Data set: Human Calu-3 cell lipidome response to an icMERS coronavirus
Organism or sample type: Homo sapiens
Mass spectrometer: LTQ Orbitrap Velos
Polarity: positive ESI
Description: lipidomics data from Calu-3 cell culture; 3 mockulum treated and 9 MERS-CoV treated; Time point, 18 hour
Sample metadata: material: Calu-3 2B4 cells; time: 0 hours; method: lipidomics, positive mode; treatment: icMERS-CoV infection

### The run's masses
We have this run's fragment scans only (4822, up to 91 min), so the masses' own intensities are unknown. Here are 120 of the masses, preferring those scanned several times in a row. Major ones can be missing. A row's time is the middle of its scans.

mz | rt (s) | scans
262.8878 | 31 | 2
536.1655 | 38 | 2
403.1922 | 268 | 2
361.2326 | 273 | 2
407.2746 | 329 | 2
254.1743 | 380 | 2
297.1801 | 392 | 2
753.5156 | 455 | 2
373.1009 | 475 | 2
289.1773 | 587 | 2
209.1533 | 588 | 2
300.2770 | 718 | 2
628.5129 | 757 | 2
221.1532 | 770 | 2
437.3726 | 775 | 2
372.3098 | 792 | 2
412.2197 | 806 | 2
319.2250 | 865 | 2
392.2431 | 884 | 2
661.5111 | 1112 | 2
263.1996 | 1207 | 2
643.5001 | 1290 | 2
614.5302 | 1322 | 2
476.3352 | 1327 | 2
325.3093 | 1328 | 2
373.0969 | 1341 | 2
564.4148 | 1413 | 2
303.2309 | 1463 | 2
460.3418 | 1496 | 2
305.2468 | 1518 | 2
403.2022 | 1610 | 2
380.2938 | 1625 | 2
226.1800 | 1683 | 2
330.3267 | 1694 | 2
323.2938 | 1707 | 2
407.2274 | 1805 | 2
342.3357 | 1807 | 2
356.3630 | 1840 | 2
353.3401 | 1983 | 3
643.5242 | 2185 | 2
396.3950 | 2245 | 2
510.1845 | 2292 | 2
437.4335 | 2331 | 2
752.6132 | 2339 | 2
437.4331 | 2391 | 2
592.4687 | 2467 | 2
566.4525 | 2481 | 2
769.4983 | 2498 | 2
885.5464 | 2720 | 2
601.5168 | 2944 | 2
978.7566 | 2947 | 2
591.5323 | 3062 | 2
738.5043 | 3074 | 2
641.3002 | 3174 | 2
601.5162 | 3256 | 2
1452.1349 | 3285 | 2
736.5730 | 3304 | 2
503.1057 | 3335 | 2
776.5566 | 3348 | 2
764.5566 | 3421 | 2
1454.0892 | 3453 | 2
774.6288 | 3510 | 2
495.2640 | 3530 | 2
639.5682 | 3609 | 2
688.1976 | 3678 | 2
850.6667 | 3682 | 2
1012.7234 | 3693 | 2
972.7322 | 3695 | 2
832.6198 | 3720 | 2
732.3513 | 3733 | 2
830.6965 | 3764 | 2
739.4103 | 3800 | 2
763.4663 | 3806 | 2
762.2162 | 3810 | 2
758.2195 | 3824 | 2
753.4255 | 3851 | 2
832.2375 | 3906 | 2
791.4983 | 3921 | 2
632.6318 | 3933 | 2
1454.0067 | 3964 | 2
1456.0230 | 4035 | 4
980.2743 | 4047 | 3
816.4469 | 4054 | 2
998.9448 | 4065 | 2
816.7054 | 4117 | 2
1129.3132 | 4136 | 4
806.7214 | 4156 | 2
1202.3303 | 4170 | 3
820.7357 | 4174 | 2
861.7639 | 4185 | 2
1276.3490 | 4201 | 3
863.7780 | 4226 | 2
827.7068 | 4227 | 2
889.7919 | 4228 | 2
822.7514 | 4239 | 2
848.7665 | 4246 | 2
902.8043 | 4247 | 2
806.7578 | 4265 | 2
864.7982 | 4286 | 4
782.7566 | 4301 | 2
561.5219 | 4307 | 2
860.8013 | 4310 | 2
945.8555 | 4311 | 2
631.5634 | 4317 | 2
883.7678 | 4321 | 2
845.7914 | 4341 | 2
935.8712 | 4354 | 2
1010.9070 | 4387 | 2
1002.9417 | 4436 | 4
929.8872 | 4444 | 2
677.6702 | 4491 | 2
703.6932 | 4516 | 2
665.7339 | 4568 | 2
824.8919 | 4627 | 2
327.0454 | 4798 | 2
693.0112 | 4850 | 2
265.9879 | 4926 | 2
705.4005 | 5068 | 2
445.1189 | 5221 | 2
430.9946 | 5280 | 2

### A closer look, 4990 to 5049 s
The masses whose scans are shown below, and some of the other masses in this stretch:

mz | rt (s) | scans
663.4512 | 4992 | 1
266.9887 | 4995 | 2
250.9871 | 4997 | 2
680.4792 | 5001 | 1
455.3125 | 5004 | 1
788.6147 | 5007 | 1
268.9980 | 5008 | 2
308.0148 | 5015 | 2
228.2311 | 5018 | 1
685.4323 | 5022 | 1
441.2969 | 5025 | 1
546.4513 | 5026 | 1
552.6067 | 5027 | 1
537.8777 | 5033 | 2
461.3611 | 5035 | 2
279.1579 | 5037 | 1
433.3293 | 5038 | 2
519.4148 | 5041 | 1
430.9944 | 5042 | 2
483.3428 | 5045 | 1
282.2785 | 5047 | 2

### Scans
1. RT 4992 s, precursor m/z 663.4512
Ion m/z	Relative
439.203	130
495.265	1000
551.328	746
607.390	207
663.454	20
Tentatively Tris(2,4-di-tert-butylphenyl)phosphate, CC(C)(C)c1ccc(OP(=O)(Oc2ccc(C(C)(C)C)cc2C(C)(C)C)Oc2ccc(C(C)(C)C)cc2C(C)(C)C)c(C(C)(C)C)c1 (C42H63O4P, [M+H]+). Likely class: Organic phosphoric acids and derivatives.
Ranked candidates for C42H63O4P [M+H]+: Tris(2,4-di-tert-butylphenyl)phosphate, CC(C)(C)c1ccc(OP(=O)(Oc2ccc(C(C)(C)C)cc2C(C)(C)C)Oc2ccc(C(C)(C)C)cc2C(C)(C)C)c(C(C)(C)C)c1 54%; tris(3,5-ditert-butylphenyl) phosphate, CC(C)(C)c1cc(OP(=O)(Oc2cc(C(C)(C)C)cc(C(C)(C)C)c2)Oc2cc(C(C)(C)C)cc(C(C)(C)C)c2)cc(C(C)(C)C)c1 4%; other 42%
Peak formulas, by exact mass: m/z 439.203 C26H32O4P+; m/z 495.265 C30H40O4P+ (loss of C12H24); m/z 551.328 C34H48O4P+ (loss of C8H16); m/z 607.390 C38H56O4P+ (loss of C4H8); m/z 663.454 C42H64O4P+ (precursor)

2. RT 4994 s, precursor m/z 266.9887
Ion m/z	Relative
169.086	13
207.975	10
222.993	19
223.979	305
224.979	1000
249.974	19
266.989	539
Likely inorganic or metal-containing ion.

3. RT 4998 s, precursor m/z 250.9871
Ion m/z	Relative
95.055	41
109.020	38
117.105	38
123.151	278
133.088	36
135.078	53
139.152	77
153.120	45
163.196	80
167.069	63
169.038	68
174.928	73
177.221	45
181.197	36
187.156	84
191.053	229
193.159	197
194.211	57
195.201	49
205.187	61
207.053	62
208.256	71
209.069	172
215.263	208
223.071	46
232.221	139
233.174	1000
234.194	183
Likely inorganic or metal-containing ion. A better scan would help confirm this.

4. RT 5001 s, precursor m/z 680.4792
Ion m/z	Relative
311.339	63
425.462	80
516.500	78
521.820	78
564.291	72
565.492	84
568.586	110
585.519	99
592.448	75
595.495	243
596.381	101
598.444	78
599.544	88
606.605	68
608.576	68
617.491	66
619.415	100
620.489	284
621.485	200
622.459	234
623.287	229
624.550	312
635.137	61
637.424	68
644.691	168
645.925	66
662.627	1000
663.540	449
Tentative composition C42H67NO4P+. Another ion of the same compound would help confirm this. Some main peaks are unassigned, so the spectrum may be mixed.

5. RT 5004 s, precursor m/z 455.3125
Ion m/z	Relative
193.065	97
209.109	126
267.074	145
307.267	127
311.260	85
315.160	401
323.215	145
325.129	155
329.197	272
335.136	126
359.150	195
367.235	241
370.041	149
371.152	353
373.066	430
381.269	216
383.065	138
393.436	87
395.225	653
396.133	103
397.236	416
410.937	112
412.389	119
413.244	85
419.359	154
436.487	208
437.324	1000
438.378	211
Tentative composition C27H44NaO4+. Another ion of the same compound would help confirm this.

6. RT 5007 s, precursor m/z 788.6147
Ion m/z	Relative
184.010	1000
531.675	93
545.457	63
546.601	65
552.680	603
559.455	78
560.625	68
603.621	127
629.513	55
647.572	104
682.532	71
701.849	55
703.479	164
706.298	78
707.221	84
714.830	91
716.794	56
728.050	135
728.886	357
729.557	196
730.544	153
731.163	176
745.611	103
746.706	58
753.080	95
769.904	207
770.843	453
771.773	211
Tentative composition C44H87NO8P+.

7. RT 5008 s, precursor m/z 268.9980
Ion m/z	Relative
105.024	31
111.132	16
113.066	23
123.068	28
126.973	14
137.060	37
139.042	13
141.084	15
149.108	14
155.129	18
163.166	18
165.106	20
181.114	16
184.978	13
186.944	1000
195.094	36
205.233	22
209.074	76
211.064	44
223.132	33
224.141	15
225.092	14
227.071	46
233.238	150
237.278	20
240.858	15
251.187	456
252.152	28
Reads as salt cluster ion (C6H9O6Na4+). A better scan would help confirm this.

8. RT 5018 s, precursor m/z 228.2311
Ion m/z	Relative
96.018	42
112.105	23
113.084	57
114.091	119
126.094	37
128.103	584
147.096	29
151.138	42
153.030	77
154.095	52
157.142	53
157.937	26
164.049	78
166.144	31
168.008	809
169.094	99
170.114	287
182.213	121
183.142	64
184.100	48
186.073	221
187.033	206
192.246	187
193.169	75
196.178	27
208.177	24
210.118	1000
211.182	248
Tentative composition C14H30NO+. A better scan would help confirm this. Some main peaks are unassigned, so the spectrum may be mixed.

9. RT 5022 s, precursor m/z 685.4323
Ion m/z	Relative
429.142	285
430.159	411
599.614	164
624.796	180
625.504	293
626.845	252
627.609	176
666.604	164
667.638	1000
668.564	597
Ion formula C42H63NaO4P+; adduct and structure open. Another ion of the same compound would help confirm this.

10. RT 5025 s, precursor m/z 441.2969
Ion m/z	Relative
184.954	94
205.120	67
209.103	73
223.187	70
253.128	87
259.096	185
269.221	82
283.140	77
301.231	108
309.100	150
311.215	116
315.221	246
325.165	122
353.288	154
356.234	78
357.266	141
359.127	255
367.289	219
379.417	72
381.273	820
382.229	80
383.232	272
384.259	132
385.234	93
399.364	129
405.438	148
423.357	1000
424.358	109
Tentative composition C28H41O4+. A better scan would help confirm this. Some main peaks are unassigned, so the spectrum may be mixed.

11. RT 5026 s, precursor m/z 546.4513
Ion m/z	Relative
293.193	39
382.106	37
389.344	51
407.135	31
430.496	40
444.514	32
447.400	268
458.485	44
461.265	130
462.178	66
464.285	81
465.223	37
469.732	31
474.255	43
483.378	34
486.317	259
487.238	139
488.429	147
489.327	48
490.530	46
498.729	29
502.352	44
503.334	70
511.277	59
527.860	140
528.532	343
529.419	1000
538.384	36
Tentative composition C34H60NO4+. A better scan would help confirm this.

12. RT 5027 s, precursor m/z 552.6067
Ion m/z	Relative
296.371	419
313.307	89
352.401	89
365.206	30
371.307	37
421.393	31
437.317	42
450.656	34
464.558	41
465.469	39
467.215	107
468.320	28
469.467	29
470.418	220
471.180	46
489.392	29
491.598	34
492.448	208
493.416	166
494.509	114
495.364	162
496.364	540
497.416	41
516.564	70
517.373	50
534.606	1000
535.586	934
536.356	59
Tentative composition C37H78NO+.

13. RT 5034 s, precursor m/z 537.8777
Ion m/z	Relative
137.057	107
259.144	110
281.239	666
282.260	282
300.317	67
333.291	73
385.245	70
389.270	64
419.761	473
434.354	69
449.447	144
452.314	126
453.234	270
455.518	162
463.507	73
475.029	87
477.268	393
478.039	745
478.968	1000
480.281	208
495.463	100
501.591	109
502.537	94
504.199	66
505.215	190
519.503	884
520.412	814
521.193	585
Likely inorganic or metal-containing ion. A better scan would help confirm this.

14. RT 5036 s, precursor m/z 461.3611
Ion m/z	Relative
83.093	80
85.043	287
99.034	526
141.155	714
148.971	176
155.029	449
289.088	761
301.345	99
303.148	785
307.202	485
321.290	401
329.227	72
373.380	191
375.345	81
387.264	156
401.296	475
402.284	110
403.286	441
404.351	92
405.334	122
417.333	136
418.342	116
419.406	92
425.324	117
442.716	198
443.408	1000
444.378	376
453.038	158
Tentative composition C29H49O4+. A better scan would help confirm this. Some main peaks are unassigned, so the spectrum may be mixed.

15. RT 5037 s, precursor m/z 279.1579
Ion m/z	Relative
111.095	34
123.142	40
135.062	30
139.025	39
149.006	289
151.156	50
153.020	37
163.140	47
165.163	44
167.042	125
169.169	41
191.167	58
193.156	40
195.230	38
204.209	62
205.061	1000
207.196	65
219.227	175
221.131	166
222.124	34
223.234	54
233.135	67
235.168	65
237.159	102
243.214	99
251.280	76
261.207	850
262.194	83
Ion formula C16H23O4+; adduct and structure open. A better scan would help confirm this. Some main peaks are unassigned, so the spectrum may be mixed.

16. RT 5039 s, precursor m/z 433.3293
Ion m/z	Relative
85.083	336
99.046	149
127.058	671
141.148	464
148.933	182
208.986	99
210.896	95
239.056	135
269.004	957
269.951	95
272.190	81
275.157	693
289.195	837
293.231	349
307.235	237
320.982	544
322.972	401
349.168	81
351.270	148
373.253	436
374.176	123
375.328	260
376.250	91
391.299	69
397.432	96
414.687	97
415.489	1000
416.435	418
Tentative composition C27H45O4+. Some main peaks are unassigned, so the spectrum may be mixed.

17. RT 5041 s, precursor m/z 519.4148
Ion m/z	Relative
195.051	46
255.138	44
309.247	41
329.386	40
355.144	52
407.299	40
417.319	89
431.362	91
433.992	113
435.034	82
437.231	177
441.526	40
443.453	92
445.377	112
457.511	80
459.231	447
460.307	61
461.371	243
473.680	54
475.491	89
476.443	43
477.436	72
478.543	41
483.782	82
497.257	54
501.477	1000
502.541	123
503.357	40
Tentative composition C31H55N2O4+. A better scan would help confirm this.

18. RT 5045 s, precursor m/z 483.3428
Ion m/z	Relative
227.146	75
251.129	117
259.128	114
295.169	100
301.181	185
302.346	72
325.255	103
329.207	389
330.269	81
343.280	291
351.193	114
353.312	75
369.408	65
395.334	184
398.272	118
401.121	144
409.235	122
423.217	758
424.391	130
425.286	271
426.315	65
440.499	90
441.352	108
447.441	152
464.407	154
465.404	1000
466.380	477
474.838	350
Tentative composition C29H48NaO4+. Another ion of the same compound would help confirm this.

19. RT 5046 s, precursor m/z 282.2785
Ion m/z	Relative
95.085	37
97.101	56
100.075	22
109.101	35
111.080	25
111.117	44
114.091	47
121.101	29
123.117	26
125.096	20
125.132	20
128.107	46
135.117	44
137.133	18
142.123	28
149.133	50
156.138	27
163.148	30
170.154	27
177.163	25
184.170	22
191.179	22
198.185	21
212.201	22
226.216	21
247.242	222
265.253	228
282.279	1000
A weak lead: FA 18:1 amide, C18H35NO, [M+H]+.
Peak formulas, by exact mass: m/z 95.085 C7H11+ (loss of C11H25NO); m/z 97.101 C7H13+ (loss of C11H23NO); m/z 100.075 C5H10NO+ (loss of C13H26); m/z 109.101 C8H13+ (loss of C10H23NO); m/z 111.080 C7H11O+ (loss of C11H25N); m/z 111.117 C8H15+ (loss of C10H21NO); m/z 114.091 C6H12NO+ (loss of C12H24); m/z 121.101 C9H13+; m/z 123.117 C9H15+ (loss of C9H21NO); m/z 125.096 C8H13O+ (loss of C10H23N); m/z 125.132 C9H17+ (loss of C9H19NO); m/z 128.107 C7H14NO+ (loss of C11H22); m/z 135.117 C10H15+; m/z 137.133 C10H17+ (loss of C8H19NO); m/z 142.123 C8H16NO+ (loss of C10H20); m/z 149.133 C11H17+; m/z 156.138 C9H18NO+ (loss of C9H18); m/z 170.154 C10H20NO+ (loss of C8H16); m/z 184.170 C11H22NO+ (loss of C7H14); m/z 198.185 C12H24NO+ (loss of C6H12); m/z 212.201 C13H26NO+ (loss of C5H10); m/z 226.216 C14H28NO+ (loss of C4H8); m/z 247.242 C18H31+ (loss of H2O + NH3); m/z 265.253 C18H33O+ (loss of NH3); m/z 282.279 C18H36NO+ (precursor)

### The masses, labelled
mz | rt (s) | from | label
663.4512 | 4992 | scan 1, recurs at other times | tentatively Tris(2,4-di-tert-butylphenyl)phosphate, C42H63O4P [M+H]+, usually a lab contaminant (perhaps background, or a peak's tail)
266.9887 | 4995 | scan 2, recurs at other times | probably an inorganic or metal-containing ion (perhaps background, or a peak's tail)
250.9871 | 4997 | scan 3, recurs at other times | probably an inorganic or metal-containing ion (perhaps background, or a peak's tail)
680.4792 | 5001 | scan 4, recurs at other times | tentatively C42H67NO4P+ (the spectrum may be mixed) (perhaps background, or a peak's tail)
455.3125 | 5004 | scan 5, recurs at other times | tentatively C27H44NaO4+ (perhaps background, or a peak's tail)
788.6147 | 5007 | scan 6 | tentatively C44H87NO8P+
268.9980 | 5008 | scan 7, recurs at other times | probably a salt cluster ion (perhaps background, or a peak's tail)
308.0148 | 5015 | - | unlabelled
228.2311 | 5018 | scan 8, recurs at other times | tentatively C14H30NO+ (the spectrum may be mixed) (perhaps background, or a peak's tail)
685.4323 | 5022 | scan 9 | probably C42H63NaO4P+
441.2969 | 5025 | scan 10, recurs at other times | tentatively C28H41O4+ (the spectrum may be mixed) (perhaps background, or a peak's tail)
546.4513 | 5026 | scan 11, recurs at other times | tentatively C34H60NO4+ (perhaps background, or a peak's tail)
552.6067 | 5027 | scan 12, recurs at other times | tentatively C37H78NO+ (perhaps background, or a peak's tail)
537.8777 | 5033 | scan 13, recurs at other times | probably an inorganic or metal-containing ion (perhaps background, or a peak's tail)
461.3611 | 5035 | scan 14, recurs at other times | tentatively C29H49O4+ (the spectrum may be mixed) (perhaps background, or a peak's tail)
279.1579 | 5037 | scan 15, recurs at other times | probably C16H23O4+ (the spectrum may be mixed) (perhaps background, or a peak's tail)
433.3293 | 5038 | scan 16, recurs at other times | tentatively C27H45O4+ (the spectrum may be mixed) (perhaps background, or a peak's tail)
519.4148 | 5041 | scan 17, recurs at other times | tentatively C31H55N2O4+ (perhaps background, or a peak's tail)
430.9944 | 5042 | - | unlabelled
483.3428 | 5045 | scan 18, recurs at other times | tentatively C29H48NaO4+ (perhaps background, or a peak's tail)
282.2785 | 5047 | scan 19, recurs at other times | tentatively FA 18:1 amide, C18H35NO [M+H]+, usually a lab contaminant (perhaps background, or a peak's tail)